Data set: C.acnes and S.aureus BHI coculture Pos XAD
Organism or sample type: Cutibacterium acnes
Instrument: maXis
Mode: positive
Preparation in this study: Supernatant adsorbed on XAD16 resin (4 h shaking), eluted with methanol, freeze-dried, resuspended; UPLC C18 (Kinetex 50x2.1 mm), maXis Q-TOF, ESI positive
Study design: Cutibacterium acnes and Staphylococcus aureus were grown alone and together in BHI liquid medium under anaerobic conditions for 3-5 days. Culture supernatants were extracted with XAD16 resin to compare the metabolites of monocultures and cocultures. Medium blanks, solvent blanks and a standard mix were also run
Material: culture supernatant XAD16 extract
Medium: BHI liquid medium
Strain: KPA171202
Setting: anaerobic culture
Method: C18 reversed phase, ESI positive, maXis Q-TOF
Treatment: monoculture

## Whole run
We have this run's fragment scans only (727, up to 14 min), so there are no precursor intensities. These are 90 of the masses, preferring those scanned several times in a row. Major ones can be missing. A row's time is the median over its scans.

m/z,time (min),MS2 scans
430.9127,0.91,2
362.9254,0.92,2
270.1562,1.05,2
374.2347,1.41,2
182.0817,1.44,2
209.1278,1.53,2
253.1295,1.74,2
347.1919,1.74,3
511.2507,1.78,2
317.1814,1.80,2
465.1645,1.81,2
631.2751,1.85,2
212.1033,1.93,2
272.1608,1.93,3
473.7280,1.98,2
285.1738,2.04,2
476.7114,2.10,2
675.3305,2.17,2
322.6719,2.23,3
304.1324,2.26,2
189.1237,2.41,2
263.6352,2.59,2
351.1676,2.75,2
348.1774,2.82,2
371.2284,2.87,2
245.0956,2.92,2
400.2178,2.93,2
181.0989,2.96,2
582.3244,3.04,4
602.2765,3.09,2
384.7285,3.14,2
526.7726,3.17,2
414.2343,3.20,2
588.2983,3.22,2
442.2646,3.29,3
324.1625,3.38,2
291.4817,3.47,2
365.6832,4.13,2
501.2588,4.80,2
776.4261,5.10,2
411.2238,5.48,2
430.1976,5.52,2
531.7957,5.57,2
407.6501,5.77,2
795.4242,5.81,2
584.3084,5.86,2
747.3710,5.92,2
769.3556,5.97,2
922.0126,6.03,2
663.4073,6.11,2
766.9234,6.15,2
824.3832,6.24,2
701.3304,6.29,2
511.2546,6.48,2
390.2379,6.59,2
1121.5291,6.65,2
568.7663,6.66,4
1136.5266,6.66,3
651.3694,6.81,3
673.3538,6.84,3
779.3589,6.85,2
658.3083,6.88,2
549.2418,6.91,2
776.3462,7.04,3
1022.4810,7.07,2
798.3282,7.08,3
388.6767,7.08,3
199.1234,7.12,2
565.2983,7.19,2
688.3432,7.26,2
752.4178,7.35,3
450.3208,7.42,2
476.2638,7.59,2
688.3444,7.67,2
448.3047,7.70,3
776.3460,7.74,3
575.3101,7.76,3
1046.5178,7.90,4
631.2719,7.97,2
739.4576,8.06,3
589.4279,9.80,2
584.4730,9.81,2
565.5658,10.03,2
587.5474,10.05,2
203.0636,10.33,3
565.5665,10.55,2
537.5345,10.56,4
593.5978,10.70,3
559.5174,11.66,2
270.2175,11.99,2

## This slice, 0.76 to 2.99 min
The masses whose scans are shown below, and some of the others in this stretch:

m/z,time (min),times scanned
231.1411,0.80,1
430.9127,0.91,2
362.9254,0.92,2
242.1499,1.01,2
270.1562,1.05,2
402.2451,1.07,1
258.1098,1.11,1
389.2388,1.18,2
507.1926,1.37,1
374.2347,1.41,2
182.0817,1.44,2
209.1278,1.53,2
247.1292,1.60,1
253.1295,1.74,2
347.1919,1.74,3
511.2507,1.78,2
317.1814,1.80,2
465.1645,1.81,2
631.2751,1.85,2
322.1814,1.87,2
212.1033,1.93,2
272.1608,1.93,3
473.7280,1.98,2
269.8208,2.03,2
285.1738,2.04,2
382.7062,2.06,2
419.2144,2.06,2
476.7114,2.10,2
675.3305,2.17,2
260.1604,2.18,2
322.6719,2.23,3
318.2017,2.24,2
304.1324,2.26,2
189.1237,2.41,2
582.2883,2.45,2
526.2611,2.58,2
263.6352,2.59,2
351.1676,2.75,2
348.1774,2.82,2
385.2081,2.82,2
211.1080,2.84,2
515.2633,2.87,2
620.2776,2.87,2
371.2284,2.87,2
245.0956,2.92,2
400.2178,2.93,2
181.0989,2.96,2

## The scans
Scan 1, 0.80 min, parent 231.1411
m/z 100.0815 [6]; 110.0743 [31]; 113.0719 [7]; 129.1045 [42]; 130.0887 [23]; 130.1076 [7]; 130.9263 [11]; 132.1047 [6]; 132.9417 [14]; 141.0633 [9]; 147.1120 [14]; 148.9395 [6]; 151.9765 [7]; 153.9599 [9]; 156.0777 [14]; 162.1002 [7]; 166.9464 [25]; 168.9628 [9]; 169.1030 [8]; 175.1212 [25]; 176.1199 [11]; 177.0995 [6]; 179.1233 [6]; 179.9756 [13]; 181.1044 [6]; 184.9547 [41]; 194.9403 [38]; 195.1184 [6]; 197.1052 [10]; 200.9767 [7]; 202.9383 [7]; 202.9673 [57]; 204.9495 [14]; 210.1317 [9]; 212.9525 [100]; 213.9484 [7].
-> By mass alone: 169.1030 C13H13+.

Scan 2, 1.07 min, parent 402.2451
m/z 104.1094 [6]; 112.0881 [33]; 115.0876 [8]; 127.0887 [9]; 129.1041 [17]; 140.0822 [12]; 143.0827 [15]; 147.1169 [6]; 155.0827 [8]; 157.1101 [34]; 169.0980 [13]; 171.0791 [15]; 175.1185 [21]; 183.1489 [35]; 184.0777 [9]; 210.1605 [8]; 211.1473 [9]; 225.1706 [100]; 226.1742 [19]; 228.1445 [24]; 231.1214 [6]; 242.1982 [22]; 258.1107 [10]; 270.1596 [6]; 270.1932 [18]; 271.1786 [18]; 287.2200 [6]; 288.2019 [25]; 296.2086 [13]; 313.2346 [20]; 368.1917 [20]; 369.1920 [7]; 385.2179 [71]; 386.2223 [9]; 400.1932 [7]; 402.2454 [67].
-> Ion C16H32N7O5+, likely [M+H]+ of C16H31N7O5; structure open. Class: Polypeptides.
Peaks:
112.0881 C5H10N3+
115.0876 C5H11N2O+
129.1041 C6H13N2O+
140.0822 C6H10N3O+
143.0827 C6H11N2O2+
147.1169 C11H15+
155.0827 C7H11N2O2+
157.1101 C6H13N4O+
169.0980 C8H13N2O2+
171.0791 C10H9N3+•
184.0777 C12H10NO+
210.1605 C11H20N3O+
225.1706 C9H19N7+•
231.1214 C7H15N6O3+
242.1982 C11H24N5O+
258.1107 C10H16N3O5+
270.1932 C12H24N5O2+
271.1786 C12H23N4O3+
287.2200 C12H27N6O2+
296.2086 C14H26N5O2+
313.2346 C14H29N6O2+ loss of C2H3NO3
402.2454 precursor

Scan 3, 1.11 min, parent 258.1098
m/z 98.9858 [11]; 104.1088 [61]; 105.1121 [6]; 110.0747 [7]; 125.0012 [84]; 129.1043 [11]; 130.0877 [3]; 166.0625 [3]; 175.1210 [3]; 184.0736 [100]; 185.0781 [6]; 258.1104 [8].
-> Best ion formula, uncertain: C8H21NO6P+. The call may need more than this one scan.
Peaks:
125.0012 C2H6O4P+
184.0736 C5H15NO4P+ loss of C3H6O2
258.1104 precursor

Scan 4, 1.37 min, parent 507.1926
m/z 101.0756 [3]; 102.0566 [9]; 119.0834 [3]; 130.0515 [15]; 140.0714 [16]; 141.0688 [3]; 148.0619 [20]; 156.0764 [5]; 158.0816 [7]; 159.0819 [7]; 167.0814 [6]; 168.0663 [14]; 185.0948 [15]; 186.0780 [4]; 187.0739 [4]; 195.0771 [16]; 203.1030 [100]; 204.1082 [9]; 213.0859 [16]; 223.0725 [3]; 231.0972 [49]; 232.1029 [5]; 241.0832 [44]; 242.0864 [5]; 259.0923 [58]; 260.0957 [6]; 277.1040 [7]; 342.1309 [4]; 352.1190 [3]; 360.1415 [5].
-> Ion C19H31N4O12+, likely [M+H]+ of C19H30N4O12; structure open.
Peaks:
102.0566 C4H8NO2+
130.0515 C5H8NO3+
140.0714 C7H10NO2+
148.0619 C5H10NO4+
158.0816 C7H12NO3+
159.0819 C11H11O+
168.0663 C8H10NO3+
185.0948 C11H11N3+•
195.0771 C9H11N2O3+
203.1030 C8H15N2O4+
241.0832 C10H13N2O5+
277.1040 C10H17N2O7+
342.1309 C14H20N3O7+
360.1415 C14H22N3O8+
Ranked candidates for C19H30N4O12 [M+H]+:
CC(O)C(N)C(=O)NC(CCC(=O)O)C(=O)NC(CCC(=O)O)C(=O)NC(CCC(=O)O)C(=O)O (in silico) 0.13
not listed 0.87

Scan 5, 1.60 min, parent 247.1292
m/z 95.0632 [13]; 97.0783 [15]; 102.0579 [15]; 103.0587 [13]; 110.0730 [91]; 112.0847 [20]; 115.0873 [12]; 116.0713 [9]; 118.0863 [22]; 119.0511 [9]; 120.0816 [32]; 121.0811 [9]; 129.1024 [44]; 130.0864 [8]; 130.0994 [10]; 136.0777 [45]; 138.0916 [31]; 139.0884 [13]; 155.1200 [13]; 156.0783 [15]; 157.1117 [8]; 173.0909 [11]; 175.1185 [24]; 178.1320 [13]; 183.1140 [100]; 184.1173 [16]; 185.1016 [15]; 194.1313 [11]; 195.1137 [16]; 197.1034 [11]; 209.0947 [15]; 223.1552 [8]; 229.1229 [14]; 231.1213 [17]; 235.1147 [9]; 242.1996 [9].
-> Ion C10H19N2O5+, likely [M+H]+ of C10H18N2O5; structure open. Class: Carboxylic acids and derivatives.
Peaks:
115.0873 C5H11N2O+
116.0713 C5H10NO2+
118.0863 C5H12NO2+
120.0816 C8H10N+
129.1024 C6H13N2O+
130.0864 C6H12NO2+
138.0916 C8H12NO+
139.0884 C7H11N2O+
183.1140 C9H15N2O2+ loss of CH2O2 + H2O
Ranked candidates for C10H18N2O5 [M+H]+:
H-glu-val-oh, CC(C)C(NC(=O)C(N)CCC(=O)O)C(=O)O 0.19
gamma-glutamylvaline, CC(C)C(NC(=O)CCC(N)C(=O)O)C(=O)O 0.03
not listed 0.78

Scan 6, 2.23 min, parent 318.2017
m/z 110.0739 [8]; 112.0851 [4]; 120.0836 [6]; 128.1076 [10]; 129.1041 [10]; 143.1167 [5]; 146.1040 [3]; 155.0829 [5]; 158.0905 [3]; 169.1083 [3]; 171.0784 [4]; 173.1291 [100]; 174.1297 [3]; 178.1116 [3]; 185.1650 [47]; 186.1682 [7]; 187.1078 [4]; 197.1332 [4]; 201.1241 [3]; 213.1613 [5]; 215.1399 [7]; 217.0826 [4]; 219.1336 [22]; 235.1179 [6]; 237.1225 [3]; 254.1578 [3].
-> Ion C14H28N3O5+, likely [M+H]+ of C14H27N3O5; structure open.
Peaks:
128.1076 C7H14NO+
155.0829 C7H11N2O2+
171.0784 C7H11N2O3+
173.1291 C8H17N2O2+
185.1650 C10H21N2O+
187.1078 C8H15N2O3+
213.1613 C11H21N2O2+
215.1399 C10H19N2O3+

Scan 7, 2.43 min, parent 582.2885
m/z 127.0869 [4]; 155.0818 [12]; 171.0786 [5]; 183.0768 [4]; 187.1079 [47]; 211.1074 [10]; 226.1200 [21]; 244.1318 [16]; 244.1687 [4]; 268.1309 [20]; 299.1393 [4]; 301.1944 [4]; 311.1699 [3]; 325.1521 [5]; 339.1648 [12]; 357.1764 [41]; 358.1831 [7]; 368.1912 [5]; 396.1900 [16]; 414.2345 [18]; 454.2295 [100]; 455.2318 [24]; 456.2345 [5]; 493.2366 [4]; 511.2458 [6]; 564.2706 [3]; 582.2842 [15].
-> Ion C25H40N7O9+, likely [M+H]+ of C25H39N7O9; structure open.
Peaks:
155.0818 C7H11N2O2+
187.1079 C8H15N2O3+
226.1200 C10H16N3O3+
339.1648 C10H23N6O7+
368.1912 C11H26N7O7+
396.1900 C17H26N5O6+
414.2345 C13H32N7O8+
511.2458 C23H35N4O9+ loss of C2H5N3
Ranked candidates for C25H39N7O9 [M+H]+:
CC(N)C(=O)NCC(=O)N1CCCC1C(=O)N1CC(O)CC1C(=O)NCC(=O)N1CCCC1C(=O)NC(C)C(=O)O (in silico) 0.16
not listed 0.84

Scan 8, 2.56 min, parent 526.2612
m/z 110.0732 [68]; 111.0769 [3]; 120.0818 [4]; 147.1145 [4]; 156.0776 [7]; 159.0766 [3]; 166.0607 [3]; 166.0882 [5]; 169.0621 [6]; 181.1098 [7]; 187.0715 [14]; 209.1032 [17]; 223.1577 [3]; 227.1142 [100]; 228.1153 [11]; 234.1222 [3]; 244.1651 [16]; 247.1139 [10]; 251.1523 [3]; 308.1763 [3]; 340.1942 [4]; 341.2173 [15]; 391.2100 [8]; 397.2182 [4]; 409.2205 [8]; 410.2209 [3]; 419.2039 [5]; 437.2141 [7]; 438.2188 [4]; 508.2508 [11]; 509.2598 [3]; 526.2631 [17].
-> Tentatively CC(C)CC(NC(=O)CNC(=O)C(N)CCC(=O)O)C(=O)NC(Cc1cnc[nH]1)C(=O)NC(C)C(=O)O or a related isomer (C22H35N7O8, [M+H]+).
Peaks:
147.1145 C6H15N2O2+
156.0776 C6H10N3O2+
166.0882 C9H12NO2+
169.0621 C7H9N2O3+
181.1098 C8H13N4O+
209.1032 C8H17O6+
409.2205 C18H29N6O5+
526.2631 precursor
Ranked candidates for C22H35N7O8 [M+H]+:
CC(C)CC(NC(=O)CNC(=O)C(N)CCC(=O)O)C(=O)NC(Cc1cnc[nH]1)C(=O)NC(C)C(=O)O 0.24
CCC(C)C(NC(=O)CNC(=O)C(N)CCC(=O)O)C(=O)NC(Cc1cnc[nH]1)C(=O)NC(C)C(=O)O (in silico) 0.03
not listed 0.73

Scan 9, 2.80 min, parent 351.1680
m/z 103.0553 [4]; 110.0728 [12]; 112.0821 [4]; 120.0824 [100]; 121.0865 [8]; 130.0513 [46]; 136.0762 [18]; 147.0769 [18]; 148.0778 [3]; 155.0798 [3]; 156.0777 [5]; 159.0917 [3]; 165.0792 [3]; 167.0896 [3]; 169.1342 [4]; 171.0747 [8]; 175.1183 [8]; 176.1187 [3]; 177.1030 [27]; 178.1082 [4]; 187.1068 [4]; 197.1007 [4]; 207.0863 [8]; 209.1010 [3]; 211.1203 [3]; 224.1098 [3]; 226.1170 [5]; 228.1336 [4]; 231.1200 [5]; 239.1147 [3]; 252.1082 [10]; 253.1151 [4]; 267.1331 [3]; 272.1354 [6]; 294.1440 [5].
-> Tentatively Gly-Phe-Gln, NCC(=O)NC(Cc1ccccc1)C(=O)NC(CCC(N)=O)C(=O)O or a related isomer (C16H22N4O5, [M+H]+).
Peaks:
110.0728 C5H8N3+
120.0824 C8H10N+
130.0513 C5H8NO3+
136.0762 C8H10NO+
147.0769 C5H11N2O3+
156.0777 C6H10N3O2+
177.1030 C10H13N2O+
Ranked candidates for C16H22N4O5 [M+H]+:
Gly-Phe-Gln, NCC(=O)NC(Cc1ccccc1)C(=O)NC(CCC(N)=O)C(=O)O 0.35
not listed 0.65

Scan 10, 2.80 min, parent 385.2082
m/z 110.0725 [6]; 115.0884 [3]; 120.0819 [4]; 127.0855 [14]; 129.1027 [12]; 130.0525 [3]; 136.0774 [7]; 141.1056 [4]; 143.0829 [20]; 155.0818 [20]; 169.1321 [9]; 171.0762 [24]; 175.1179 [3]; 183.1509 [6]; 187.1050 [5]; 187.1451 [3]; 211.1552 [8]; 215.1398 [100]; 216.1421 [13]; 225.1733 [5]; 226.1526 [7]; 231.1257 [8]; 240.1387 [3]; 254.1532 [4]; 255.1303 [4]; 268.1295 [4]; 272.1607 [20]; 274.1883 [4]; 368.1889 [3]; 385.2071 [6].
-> Best ion formula, uncertain: C17H29N4O6+.
Peaks:
110.0725 C5H8N3+
129.1027 C6H13N2O+
136.0774 C8H10NO+
143.0829 C6H11N2O2+
155.0818 C7H11N2O2+
183.1509 C10H19N2O+
215.1398 C10H19N2O3+
225.1733 C11H21N4O+
255.1303 C7H19N4O6+
272.1607 C12H22N3O4+
385.2071 precursor

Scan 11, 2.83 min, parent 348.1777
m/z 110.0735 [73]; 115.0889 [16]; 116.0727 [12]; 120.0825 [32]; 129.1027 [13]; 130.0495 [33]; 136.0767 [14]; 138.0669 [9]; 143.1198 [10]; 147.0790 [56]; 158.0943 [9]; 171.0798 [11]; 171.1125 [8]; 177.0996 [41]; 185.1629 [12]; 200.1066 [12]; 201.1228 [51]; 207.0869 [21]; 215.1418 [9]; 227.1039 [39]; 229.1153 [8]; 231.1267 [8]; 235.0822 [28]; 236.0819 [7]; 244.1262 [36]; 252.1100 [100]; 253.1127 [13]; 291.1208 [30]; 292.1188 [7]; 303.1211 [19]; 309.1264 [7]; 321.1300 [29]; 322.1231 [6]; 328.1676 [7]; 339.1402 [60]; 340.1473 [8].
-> Precursor loses C2H7N to 303.1211. By mass alone: 120.0825 C8H10N+. Often a marker: 120.0825 (phenylalanine immonium); isomers are possible.

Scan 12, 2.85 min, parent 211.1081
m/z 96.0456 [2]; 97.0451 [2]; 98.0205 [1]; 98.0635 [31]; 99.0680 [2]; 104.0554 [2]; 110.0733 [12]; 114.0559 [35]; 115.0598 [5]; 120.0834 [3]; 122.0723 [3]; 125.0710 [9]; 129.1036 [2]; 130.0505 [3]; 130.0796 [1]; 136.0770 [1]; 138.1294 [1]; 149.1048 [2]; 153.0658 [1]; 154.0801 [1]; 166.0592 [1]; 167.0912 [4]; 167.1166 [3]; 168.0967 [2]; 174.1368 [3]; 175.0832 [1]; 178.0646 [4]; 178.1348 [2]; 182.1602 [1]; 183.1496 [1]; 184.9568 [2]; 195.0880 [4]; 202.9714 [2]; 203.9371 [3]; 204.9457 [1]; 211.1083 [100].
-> Ion C10H15N2O3+, likely [M+H]+ of C10H14N2O3; structure open. This scan alone may not settle the call.
Peaks:
96.0456 C5H6NO+
114.0559 C5H8NO2+ loss of C5H7NO
125.0710 C6H9N2O+ loss of C4H6O2
129.1036 C6H13N2O+ loss of C4H2O2
130.0505 C5H8NO3+ loss of C5H7N
153.0658 C7H9N2O2+ loss of C3H6O
178.0646 C10H10O3+•
211.1083 precursor
Ranked candidates for C10H14N2O3 [M+H]+:
Cyclic-Pro-hyp, O=C1C2CC(O)CN2C(=O)C2CCCN12 0.26
not listed 0.74

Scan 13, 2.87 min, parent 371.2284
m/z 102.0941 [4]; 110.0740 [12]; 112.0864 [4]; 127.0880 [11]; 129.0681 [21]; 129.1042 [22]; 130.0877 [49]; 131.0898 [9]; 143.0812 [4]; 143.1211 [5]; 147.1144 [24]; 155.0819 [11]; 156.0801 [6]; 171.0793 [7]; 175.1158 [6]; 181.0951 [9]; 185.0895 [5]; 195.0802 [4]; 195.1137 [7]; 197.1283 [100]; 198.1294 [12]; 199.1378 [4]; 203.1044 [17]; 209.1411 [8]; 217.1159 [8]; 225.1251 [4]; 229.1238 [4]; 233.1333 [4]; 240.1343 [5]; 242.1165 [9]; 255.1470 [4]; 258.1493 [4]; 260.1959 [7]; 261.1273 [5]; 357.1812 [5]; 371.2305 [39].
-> Ion C17H31N4O5+, likely [M+H]+ of C17H30N4O5; structure open.

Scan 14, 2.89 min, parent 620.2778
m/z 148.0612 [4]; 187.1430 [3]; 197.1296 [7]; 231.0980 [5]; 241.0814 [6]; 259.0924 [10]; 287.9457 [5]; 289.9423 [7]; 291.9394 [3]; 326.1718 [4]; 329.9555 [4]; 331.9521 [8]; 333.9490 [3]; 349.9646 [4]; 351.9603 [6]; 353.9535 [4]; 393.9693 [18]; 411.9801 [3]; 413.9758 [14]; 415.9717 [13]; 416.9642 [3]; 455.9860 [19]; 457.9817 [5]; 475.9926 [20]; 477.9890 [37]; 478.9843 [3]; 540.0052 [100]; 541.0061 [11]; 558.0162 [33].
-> The ion is C25H42N5O13+. This scan alone may not settle the call. Some main peaks are unassigned, so the spectrum may be mixed.

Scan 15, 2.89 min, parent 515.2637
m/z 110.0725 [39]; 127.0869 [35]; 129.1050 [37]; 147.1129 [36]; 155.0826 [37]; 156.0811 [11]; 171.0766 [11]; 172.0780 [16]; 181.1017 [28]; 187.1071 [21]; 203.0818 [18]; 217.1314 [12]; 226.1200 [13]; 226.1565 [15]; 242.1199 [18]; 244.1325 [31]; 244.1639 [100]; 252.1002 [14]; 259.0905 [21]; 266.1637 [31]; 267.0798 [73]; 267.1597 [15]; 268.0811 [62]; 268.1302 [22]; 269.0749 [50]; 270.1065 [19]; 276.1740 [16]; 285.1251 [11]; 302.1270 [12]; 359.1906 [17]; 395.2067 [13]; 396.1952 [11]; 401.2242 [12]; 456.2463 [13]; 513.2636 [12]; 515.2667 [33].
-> By mass alone: 156.0811 C11H10N+, 147.1129 C6H15N2O2+.

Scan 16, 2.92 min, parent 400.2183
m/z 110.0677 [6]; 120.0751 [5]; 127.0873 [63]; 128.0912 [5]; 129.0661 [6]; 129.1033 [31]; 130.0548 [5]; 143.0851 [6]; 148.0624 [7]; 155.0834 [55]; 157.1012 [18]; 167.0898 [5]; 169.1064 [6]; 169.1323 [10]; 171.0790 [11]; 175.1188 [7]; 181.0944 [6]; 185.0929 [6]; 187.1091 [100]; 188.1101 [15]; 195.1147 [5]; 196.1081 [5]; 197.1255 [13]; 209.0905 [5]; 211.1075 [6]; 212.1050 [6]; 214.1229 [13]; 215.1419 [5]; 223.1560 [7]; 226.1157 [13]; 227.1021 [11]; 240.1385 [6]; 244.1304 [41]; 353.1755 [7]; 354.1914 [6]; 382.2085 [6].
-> Ion C17H30N5O6+, likely [M+H]+ of C17H29N5O6; structure open. Class: Polypeptides.
Peaks:
127.0873 C6H11N2O+
129.0661 C5H9N2O2+
129.1033 C6H13N2O+
148.0624 C6H6N5+
155.0834 C7H11N2O2+
157.1012 C12H13+
181.0944 C4H13N4O4+
185.0929 C8H13N2O3+
187.1091 C8H15N2O3+
195.1147 C10H15N2O2+
196.1081 C9H14N3O2+
197.1255 C5H17N4O4+
212.1050 C9H14N3O3+
226.1157 C5H16N5O5+
227.1021 C8H13N5O3+•
244.1304 C10H18N3O4+
382.2085 C17H28N5O5+ loss of H2O

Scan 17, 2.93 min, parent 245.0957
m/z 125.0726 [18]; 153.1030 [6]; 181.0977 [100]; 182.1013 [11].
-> Tentatively Cyclo(L-Pro-OMet), C[S+]([O-])CCC1NC(=O)C2CCCN2C1=O or a related isomer (C10H16N2O3S, [M+H]+). Class: Carboxylic acids and derivatives.
Peaks:
125.0726 C6H9N2O+
153.1030 C8H13N2O+ loss of C2H4O2S
181.0977 C9H13N2O2+ loss of CH4OS

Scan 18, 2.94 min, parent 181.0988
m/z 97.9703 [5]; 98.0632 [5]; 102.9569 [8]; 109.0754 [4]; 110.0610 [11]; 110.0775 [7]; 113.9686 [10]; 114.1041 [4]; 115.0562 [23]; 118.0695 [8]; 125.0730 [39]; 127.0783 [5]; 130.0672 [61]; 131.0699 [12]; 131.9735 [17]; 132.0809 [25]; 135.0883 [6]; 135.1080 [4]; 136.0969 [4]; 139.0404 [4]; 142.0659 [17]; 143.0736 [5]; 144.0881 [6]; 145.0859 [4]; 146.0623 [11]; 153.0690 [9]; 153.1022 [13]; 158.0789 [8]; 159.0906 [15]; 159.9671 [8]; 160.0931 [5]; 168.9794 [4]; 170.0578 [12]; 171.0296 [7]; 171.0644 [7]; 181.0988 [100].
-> Best ion formula, uncertain: C7H18O3P+. This scan alone may not settle the call. Some main peaks are unassigned, so the spectrum may be mixed.

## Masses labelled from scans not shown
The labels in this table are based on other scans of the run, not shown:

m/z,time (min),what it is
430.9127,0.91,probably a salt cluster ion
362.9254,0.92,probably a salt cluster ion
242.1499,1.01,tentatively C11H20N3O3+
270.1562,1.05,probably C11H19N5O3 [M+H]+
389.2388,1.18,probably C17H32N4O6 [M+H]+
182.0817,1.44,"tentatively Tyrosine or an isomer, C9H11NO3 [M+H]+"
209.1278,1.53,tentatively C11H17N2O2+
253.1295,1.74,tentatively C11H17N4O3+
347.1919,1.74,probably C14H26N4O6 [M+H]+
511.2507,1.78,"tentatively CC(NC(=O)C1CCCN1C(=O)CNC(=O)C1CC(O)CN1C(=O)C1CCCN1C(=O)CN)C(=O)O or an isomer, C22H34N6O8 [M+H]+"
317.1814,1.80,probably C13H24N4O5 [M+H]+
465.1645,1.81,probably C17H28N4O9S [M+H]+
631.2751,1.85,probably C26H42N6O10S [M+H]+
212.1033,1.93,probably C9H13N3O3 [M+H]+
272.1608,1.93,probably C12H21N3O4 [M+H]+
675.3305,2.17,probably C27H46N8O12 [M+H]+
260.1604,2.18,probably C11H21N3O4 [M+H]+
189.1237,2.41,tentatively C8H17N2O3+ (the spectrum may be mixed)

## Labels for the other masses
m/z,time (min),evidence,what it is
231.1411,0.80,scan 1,unknown
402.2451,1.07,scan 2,probably C16H31N7O5 [M+H]+
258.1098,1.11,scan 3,tentatively C8H21NO6P+
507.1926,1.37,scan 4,probably C19H30N4O12 [M+H]+
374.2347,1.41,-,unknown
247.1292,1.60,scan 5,probably C10H18N2O5 [M+H]+
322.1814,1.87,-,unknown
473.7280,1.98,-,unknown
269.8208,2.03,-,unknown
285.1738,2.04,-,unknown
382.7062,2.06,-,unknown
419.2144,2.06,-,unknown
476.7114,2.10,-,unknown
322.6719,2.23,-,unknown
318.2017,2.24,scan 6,probably C14H27N3O5 [M+H]+
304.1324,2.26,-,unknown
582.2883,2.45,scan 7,probably C25H39N7O9 [M+H]+
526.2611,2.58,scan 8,"tentatively CC(C)CC(NC(=O)CNC(=O)C(N)CCC(=O)O)C(=O)NC(Cc1cnc[nH]1)C(=O)NC(C)C(=O)O or an isomer, C22H35N7O8 [M+H]+"
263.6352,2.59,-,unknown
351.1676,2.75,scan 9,"tentatively Gly-Phe-Gln or an isomer, C16H22N4O5 [M+H]+"
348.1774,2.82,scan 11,unknown
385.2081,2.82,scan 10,tentatively C17H29N4O6+
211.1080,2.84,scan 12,probably C10H14N2O3 [M+H]+
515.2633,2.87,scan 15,unknown
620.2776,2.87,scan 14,probably C25H42N5O13+ (the spectrum may be mixed)
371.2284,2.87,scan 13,probably C17H30N4O5 [M+H]+
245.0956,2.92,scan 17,"tentatively Cyclo(L-Pro-OMet) or an isomer, C10H16N2O3S [M+H]+"
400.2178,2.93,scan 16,probably C17H29N5O6 [M+H]+
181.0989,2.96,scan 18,tentatively C7H18O3P+ (the spectrum may be mixed)